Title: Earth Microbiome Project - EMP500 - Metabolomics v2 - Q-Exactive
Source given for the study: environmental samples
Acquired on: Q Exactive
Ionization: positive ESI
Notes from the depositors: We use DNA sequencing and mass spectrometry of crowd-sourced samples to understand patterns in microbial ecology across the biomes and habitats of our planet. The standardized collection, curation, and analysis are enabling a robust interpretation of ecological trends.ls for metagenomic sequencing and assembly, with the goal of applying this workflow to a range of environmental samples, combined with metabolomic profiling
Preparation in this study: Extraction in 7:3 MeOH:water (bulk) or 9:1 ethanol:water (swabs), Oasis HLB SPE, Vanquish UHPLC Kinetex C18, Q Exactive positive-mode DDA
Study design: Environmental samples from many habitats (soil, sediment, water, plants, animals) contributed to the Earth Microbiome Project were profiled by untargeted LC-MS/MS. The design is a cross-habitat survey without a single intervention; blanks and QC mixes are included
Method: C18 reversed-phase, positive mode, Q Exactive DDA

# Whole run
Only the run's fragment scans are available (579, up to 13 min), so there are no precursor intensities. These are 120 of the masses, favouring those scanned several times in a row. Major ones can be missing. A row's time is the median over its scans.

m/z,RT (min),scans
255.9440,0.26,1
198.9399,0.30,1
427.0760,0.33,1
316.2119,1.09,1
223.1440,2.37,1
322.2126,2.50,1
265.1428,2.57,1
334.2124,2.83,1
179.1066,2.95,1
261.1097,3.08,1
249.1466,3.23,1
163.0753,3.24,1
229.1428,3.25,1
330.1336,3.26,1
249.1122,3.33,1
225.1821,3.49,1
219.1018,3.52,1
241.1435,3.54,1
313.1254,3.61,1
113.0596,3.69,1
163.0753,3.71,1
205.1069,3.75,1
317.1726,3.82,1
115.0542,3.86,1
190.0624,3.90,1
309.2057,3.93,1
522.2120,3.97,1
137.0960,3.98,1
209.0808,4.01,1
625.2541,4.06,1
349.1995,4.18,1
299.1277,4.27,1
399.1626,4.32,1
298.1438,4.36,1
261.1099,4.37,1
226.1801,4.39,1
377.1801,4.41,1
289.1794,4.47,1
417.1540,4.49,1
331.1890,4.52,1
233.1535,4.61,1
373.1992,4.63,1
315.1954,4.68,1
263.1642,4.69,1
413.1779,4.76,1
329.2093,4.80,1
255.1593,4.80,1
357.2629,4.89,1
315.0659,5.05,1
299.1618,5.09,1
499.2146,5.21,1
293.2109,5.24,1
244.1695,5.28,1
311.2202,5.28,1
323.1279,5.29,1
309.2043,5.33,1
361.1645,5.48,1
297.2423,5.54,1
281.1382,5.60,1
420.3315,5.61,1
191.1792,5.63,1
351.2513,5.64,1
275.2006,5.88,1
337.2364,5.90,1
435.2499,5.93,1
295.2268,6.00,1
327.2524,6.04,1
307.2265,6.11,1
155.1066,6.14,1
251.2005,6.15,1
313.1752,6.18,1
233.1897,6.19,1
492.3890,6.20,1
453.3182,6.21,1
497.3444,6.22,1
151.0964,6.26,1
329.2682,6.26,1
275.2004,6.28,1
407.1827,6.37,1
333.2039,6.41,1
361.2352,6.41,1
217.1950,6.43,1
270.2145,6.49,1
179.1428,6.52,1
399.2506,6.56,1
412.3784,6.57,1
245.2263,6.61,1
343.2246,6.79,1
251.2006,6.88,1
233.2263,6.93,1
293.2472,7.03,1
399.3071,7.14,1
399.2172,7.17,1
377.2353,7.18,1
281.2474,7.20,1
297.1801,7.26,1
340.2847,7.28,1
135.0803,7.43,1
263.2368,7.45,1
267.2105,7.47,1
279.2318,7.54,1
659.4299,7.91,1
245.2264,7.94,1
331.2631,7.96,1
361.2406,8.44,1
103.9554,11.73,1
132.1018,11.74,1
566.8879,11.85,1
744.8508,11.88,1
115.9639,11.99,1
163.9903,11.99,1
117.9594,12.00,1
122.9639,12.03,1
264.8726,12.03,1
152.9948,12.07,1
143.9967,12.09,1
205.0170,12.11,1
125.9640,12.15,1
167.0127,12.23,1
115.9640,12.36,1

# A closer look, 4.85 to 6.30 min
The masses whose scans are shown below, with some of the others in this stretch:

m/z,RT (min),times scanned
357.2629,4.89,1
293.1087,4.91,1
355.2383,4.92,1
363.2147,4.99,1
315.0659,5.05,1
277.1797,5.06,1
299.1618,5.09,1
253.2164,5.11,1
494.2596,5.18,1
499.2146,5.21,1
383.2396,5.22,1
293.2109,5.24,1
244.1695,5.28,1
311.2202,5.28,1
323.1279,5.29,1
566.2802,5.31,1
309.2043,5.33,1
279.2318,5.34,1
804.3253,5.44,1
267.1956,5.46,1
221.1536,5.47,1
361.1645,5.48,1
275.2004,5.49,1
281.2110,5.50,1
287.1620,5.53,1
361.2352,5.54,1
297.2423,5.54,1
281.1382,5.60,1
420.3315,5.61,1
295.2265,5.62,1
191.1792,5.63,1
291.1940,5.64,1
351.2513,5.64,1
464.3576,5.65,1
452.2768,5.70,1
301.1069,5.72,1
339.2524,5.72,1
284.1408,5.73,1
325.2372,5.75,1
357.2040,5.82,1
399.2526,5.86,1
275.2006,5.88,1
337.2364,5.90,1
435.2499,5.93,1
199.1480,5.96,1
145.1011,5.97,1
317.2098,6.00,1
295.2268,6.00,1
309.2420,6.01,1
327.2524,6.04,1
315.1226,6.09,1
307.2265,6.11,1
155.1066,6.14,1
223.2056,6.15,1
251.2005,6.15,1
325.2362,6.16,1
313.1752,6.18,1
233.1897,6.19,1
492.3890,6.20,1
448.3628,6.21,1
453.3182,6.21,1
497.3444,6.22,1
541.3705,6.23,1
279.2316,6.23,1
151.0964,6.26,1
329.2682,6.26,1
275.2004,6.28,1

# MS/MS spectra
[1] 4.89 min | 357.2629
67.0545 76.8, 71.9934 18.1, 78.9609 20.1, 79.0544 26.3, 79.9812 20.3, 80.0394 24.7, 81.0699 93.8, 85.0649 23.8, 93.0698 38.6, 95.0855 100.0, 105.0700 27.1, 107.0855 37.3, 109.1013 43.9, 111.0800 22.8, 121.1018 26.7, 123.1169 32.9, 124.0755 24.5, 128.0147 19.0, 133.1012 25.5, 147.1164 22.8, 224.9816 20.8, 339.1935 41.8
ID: C20H37O5+; most likely C20H36O5 as [M+H]+. No structure assigned.

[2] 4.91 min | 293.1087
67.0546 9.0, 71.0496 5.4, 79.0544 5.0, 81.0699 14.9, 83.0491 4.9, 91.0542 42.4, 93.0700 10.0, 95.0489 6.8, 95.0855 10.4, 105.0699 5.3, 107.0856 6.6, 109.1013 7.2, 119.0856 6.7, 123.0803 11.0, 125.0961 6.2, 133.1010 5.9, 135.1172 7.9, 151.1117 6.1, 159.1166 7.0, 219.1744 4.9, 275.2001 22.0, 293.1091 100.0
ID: Fragments with one fitting formula: 123.0803 C8H11O+, 93.0700 C7H9+, 91.0542 C7H7+, 81.0699 C6H9+, 67.0546 C5H7+. Often a marker: 91.0542 (benzyl or tropylium); isomers are possible.

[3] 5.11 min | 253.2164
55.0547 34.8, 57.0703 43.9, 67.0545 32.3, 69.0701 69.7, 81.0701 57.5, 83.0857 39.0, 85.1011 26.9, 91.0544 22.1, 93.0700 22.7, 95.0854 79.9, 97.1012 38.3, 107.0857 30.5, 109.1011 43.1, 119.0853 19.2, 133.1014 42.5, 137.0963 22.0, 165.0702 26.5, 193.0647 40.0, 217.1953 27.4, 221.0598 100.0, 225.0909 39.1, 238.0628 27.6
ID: Precursor loses 2 H2O to 217.1953. Composition C16H29O2+; not identified further. Likely class: Fatty Acyls.

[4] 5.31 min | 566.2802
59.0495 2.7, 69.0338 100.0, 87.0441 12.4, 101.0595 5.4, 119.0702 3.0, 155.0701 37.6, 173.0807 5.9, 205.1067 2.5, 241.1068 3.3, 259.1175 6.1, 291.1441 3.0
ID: C25H44NO13+; most likely C25H40O13 as [M+NH4]+. No structure assigned. Likely class: Carboxylic acids and derivatives.
Chance of each structure for C25H40O13 [M+NH4]+: COC(=O)CC(C)OC(=O)CC(C)OC(=O)CC(C)OC(=O)CC(C)OC(=O)CC(C)OC(=O)CC(C)O (in silico), p=20% | none of these, p=80%

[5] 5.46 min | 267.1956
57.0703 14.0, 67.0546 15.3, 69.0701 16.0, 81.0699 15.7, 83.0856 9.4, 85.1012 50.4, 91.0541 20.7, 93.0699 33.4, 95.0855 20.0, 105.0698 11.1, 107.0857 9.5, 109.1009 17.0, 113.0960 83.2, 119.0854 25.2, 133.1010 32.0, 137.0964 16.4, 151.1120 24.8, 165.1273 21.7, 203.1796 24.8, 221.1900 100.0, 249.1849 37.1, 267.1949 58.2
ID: Composition C16H27O3+; not identified further.

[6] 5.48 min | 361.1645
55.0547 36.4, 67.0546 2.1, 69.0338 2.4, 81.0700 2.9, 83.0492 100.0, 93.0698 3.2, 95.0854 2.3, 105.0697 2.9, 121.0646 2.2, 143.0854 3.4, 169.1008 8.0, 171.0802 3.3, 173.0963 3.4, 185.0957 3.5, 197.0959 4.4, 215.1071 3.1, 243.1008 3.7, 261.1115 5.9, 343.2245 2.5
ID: C20H25O6+; most likely C20H24O6 as [M+H]+. No structure assigned. Likely class: Prenol lipids.

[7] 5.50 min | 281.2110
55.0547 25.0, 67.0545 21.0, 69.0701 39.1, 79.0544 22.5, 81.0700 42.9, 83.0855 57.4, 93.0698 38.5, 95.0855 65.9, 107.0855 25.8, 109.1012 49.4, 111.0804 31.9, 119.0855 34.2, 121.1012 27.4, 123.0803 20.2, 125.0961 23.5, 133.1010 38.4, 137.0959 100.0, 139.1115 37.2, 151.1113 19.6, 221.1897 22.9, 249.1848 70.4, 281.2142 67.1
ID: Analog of FA 18:3;O; mass difference -14.0157, -CH2. Formula C17H28O3, [M+H]+. The link is tentative.

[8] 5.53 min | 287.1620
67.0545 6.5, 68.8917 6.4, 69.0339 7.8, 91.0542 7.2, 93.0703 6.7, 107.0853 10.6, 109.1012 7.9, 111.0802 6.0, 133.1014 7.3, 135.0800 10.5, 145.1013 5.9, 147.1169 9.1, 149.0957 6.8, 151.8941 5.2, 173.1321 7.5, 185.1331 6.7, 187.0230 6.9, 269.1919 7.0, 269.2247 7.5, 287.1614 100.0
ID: Composition C16H24NaO3+; not identified further. This ion alone may not settle the call.

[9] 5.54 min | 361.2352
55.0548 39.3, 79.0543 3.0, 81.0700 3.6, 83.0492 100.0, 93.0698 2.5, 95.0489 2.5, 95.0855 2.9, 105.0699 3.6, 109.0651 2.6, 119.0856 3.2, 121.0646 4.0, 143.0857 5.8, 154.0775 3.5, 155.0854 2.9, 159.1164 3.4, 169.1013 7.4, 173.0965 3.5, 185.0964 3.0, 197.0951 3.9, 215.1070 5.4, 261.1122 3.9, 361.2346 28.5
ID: Best ion formula, uncertain: C20H34NaO4+. This ion alone may not settle the call.

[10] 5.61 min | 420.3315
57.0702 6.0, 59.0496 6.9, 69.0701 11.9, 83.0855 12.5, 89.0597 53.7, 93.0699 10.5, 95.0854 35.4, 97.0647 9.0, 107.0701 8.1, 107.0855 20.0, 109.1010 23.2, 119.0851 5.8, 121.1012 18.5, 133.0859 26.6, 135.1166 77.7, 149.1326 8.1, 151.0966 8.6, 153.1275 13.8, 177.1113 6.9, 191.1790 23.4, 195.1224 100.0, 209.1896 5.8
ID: C22H46NO6+; most likely C22H42O6 as [M+NH4]+. No structure assigned.

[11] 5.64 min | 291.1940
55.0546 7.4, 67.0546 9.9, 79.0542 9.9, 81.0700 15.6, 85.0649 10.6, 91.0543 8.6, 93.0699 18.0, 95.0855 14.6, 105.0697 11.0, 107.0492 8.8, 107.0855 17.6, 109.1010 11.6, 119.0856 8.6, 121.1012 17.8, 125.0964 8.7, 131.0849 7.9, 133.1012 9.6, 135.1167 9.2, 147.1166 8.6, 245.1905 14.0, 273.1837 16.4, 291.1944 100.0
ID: Precursor loses H2O to 273.1837. Fragments with one fitting formula: 121.1012 C9H13+, 107.0855 C8H11+, 95.0855 C7H11+, 93.0699 C7H9+, 81.0700 C6H9+.

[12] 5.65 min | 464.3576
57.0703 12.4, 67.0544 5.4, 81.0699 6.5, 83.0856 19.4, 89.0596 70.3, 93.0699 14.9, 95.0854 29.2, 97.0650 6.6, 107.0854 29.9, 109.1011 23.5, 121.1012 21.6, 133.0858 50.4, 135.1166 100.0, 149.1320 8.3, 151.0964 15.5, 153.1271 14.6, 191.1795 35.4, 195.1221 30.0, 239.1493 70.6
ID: Fragments with one fitting formula: 135.1166 C10H15+, 133.0858 C6H13O3+, 107.0854 C8H11+, 95.0854 C7H11+, 89.0596 C4H9O2+. Often a marker: 133.0858 (polyethylene glycol unit), 89.0596 (polyethylene glycol unit); isomers are possible. Candidate ion formulas, none certain: C24H50NO7+ 0.86. The first would be C24H46O7 as [M+NH4]+.

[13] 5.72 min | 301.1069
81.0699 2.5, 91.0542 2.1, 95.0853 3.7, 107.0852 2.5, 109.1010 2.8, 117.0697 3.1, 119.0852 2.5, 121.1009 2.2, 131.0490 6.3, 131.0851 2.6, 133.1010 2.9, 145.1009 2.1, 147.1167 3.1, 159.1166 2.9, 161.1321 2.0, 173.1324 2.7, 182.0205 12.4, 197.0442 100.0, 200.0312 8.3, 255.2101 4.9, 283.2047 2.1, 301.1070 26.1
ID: [M+H]+ of C17H16O5; a weak lead is COc1cc(O)c(O)c(OC)c1C(=O)C=Cc1ccccc1 or something close to it.

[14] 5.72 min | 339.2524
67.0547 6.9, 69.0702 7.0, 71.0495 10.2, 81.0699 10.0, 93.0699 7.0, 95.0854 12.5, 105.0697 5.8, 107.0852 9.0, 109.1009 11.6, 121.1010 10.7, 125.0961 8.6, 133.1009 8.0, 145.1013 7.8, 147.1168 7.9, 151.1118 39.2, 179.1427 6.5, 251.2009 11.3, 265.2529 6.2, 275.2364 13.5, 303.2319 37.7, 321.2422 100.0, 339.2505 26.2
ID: C20H35O4+; most likely C20H34O4 as [M+H]+. No structure assigned.

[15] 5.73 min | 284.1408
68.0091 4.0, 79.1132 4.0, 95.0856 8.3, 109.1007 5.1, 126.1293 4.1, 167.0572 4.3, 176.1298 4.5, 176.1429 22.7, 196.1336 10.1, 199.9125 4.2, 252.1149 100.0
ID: Precursor loses CH4O to 252.1149. [M+H]+ of C15H22ClNO2; best candidate, uncertain: Metolachlor, CCc1cccc(C)c1N(C(=O)CCl)C(C)COC. Likely class: Benzene and substituted derivatives.
Chance of each structure for C15H22ClNO2 [M+H]+: Metolachlor, CCc1cccc(C)c1N(C(=O)CCl)C(C)COC, p=62% | none of these, p=38%

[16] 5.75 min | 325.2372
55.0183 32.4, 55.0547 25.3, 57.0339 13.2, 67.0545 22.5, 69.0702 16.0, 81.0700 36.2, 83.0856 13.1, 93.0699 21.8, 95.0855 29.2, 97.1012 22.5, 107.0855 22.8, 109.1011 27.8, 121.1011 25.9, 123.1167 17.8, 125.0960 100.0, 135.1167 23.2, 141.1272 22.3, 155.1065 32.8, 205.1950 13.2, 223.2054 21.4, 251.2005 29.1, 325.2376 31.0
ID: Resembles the [M+H-H2O]+ spectrum of MG 16:1 (m/z 311.2581); the precursor differs by +O -H2. That gives C19H33O4+. Treat the relationship as a lead only.

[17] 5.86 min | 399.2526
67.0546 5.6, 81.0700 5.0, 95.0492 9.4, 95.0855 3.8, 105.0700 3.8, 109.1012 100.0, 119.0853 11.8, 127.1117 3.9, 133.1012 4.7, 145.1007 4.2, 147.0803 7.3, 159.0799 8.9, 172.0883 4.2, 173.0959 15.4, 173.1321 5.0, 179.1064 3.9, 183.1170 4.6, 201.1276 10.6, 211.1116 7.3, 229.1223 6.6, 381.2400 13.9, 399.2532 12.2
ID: Composition C25H35O4+; not identified further. Likely class: Prenol lipids.

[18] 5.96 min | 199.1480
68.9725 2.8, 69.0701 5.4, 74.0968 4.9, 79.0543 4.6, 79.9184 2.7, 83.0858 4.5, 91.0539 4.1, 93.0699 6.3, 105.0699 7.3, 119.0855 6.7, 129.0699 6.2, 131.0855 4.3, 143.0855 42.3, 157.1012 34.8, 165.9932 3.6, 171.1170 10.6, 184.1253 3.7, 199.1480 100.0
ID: Composition C15H19+; not identified further.

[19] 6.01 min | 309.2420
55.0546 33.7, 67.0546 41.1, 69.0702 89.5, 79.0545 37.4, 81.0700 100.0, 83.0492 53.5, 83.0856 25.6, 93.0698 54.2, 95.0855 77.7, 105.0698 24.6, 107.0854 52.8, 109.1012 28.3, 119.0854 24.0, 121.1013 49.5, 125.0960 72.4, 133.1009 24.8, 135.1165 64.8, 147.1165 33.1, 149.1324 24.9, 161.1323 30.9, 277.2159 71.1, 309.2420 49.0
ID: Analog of FA 18:2;O; mass difference +12.0000, +C. Formula C19H32O3, [M+H]+. The formula is firmer than the structure.

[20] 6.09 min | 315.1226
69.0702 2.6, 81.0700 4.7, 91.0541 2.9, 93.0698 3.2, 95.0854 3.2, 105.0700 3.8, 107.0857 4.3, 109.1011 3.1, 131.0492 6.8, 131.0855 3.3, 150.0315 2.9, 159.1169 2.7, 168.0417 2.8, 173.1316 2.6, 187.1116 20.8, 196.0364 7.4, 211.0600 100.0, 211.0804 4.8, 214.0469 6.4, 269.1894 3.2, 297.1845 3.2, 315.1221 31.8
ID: C18H19O5+; most likely C18H18O5 as [M+H]+. No structure assigned.

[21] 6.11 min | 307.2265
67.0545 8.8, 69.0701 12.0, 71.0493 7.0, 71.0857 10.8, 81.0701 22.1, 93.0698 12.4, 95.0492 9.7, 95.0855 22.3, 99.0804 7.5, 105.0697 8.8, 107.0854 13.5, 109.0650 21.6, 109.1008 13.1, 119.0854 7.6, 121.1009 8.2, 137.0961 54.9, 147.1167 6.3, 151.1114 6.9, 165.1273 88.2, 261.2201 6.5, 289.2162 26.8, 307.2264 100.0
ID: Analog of FA 18:4; mass difference +30.0106, +CH2O. So [M+H]+ of C19H30O3. Treat the relationship as a lead only.

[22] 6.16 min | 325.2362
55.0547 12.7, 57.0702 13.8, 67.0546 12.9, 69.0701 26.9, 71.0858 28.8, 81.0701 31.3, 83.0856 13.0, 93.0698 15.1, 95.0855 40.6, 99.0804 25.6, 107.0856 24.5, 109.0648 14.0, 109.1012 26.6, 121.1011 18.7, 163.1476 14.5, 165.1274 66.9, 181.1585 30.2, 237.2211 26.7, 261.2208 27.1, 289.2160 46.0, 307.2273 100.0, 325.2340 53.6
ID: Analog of FA 18:2;O; mass difference +27.9949, +CO. Likely C19H32O4, observed as [M+H]+. The link is tentative.

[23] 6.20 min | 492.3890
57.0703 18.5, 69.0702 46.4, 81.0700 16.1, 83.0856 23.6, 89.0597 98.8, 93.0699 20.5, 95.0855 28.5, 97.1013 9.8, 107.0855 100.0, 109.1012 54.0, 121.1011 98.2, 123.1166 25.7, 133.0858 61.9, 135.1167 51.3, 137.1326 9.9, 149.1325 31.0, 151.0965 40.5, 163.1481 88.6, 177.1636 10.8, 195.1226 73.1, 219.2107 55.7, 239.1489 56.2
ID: C26H54NO7+; most likely C26H50O7 as [M+NH4]+. No structure assigned.

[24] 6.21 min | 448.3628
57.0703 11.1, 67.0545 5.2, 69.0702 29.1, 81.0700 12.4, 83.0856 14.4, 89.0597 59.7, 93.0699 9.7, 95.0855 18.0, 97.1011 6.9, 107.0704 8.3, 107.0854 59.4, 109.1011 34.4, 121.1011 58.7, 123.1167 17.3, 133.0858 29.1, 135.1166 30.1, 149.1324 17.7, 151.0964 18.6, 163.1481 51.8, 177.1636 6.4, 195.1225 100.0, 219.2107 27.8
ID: C24H50NO6+; most likely C24H46O6 as [M+NH4]+. No structure assigned.

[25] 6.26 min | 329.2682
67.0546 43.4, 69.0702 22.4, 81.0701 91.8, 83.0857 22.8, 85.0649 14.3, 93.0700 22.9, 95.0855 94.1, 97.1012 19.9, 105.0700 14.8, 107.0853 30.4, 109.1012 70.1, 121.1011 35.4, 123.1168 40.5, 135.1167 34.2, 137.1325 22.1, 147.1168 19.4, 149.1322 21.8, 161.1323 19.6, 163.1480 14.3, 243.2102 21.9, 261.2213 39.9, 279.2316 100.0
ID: C19H37O4+; most likely C19H36O4 as [M+H]+. No structure assigned.

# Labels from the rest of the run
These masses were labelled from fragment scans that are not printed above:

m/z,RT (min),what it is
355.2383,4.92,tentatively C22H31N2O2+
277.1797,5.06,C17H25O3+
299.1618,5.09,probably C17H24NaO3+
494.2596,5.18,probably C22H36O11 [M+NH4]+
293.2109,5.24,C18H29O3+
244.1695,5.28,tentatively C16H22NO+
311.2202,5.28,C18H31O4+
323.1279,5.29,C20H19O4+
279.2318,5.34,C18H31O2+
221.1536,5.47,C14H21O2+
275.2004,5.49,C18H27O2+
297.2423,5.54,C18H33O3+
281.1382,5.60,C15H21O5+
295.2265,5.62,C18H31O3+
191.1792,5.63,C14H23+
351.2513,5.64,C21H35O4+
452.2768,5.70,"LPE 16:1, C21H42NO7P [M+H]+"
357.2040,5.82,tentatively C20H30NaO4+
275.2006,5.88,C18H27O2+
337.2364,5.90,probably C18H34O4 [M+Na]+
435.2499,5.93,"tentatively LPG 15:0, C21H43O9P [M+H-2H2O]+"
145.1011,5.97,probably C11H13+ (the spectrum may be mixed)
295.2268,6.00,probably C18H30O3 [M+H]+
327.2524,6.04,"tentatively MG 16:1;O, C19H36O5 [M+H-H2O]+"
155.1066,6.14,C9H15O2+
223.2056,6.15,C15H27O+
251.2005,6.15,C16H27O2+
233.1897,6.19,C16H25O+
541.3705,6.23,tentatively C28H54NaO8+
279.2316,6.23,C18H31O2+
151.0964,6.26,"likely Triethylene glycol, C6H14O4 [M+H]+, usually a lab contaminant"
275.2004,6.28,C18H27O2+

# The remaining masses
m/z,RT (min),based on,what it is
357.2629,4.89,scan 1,probably C20H36O5 [M+H]+
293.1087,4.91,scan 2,not assigned
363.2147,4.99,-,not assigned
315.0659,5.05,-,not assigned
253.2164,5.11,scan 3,C16H29O2+
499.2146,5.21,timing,probably [M+Na]+ of the molecule that gives 494.2596 (C22H36O11)
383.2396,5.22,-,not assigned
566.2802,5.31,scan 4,probably C25H40O13 [M+NH4]+
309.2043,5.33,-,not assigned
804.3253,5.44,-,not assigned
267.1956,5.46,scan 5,C16H27O3+
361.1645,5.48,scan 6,probably C20H24O6 [M+H]+
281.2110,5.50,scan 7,probably C17H28O3 [M+H]+
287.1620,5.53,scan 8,probably C16H24NaO3+
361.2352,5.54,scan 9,tentatively C20H34NaO4+
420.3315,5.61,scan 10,probably C22H42O6 [M+NH4]+
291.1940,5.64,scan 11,not assigned
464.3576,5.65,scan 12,not assigned
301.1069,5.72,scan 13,"tentatively COc1cc(O)c(O)c(OC)c1C(=O)C=Cc1ccccc1 or an isomer, C17H16O5 [M+H]+"
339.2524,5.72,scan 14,probably C20H34O4 [M+H]+
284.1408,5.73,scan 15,"tentatively Metolachlor, C15H22ClNO2 [M+H]+"
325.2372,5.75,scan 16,C19H33O4+
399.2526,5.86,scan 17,C25H35O4+
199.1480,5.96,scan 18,C15H19+
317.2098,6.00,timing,probably [M+Na]+ of the molecule that gives 295.2268 (C18H30O3)
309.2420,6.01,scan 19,probably C19H32O3 [M+H]+
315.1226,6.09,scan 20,probably C18H18O5 [M+H]+
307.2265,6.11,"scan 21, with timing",probably [M+H-H2O]+ of the molecule that gives 325.2362 (C19H32O4)
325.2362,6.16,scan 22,probably C19H32O4 [M+H]+
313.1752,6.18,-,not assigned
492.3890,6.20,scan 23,probably C26H50O7 [M+NH4]+
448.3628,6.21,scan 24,probably C24H46O6 [M+NH4]+
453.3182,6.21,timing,probably [M+Na]+ of the molecule that gives 448.3628 (C24H46O6)
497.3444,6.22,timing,probably [M+Na]+ of the molecule that gives 492.3890 (C26H50O7)
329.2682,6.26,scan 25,probably C19H36O4 [M+H]+

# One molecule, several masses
- At 5.18 min, 2 masses probably come from one molecule, C22H36O11: 494.2596 [M+NH4]+ and 499.2146 [M+Na]+.
- At 6.00 min, 2 masses probably come from one molecule, C18H30O3: 295.2268 [M+H]+ and 317.2098 [M+Na]+.
- At 6.16 min, 2 masses probably come from one molecule, C19H32O4: 325.2362 [M+H]+ and 307.2265 [M+H-H2O]+.
- At 6.20 min, 2 masses probably come from one molecule, C26H50O7: 492.3890 [M+NH4]+ and 497.3444 [M+Na]+.
- At 6.21 min, 2 masses probably come from one molecule, C24H46O6: 448.3628 [M+NH4]+ and 453.3182 [M+Na]+.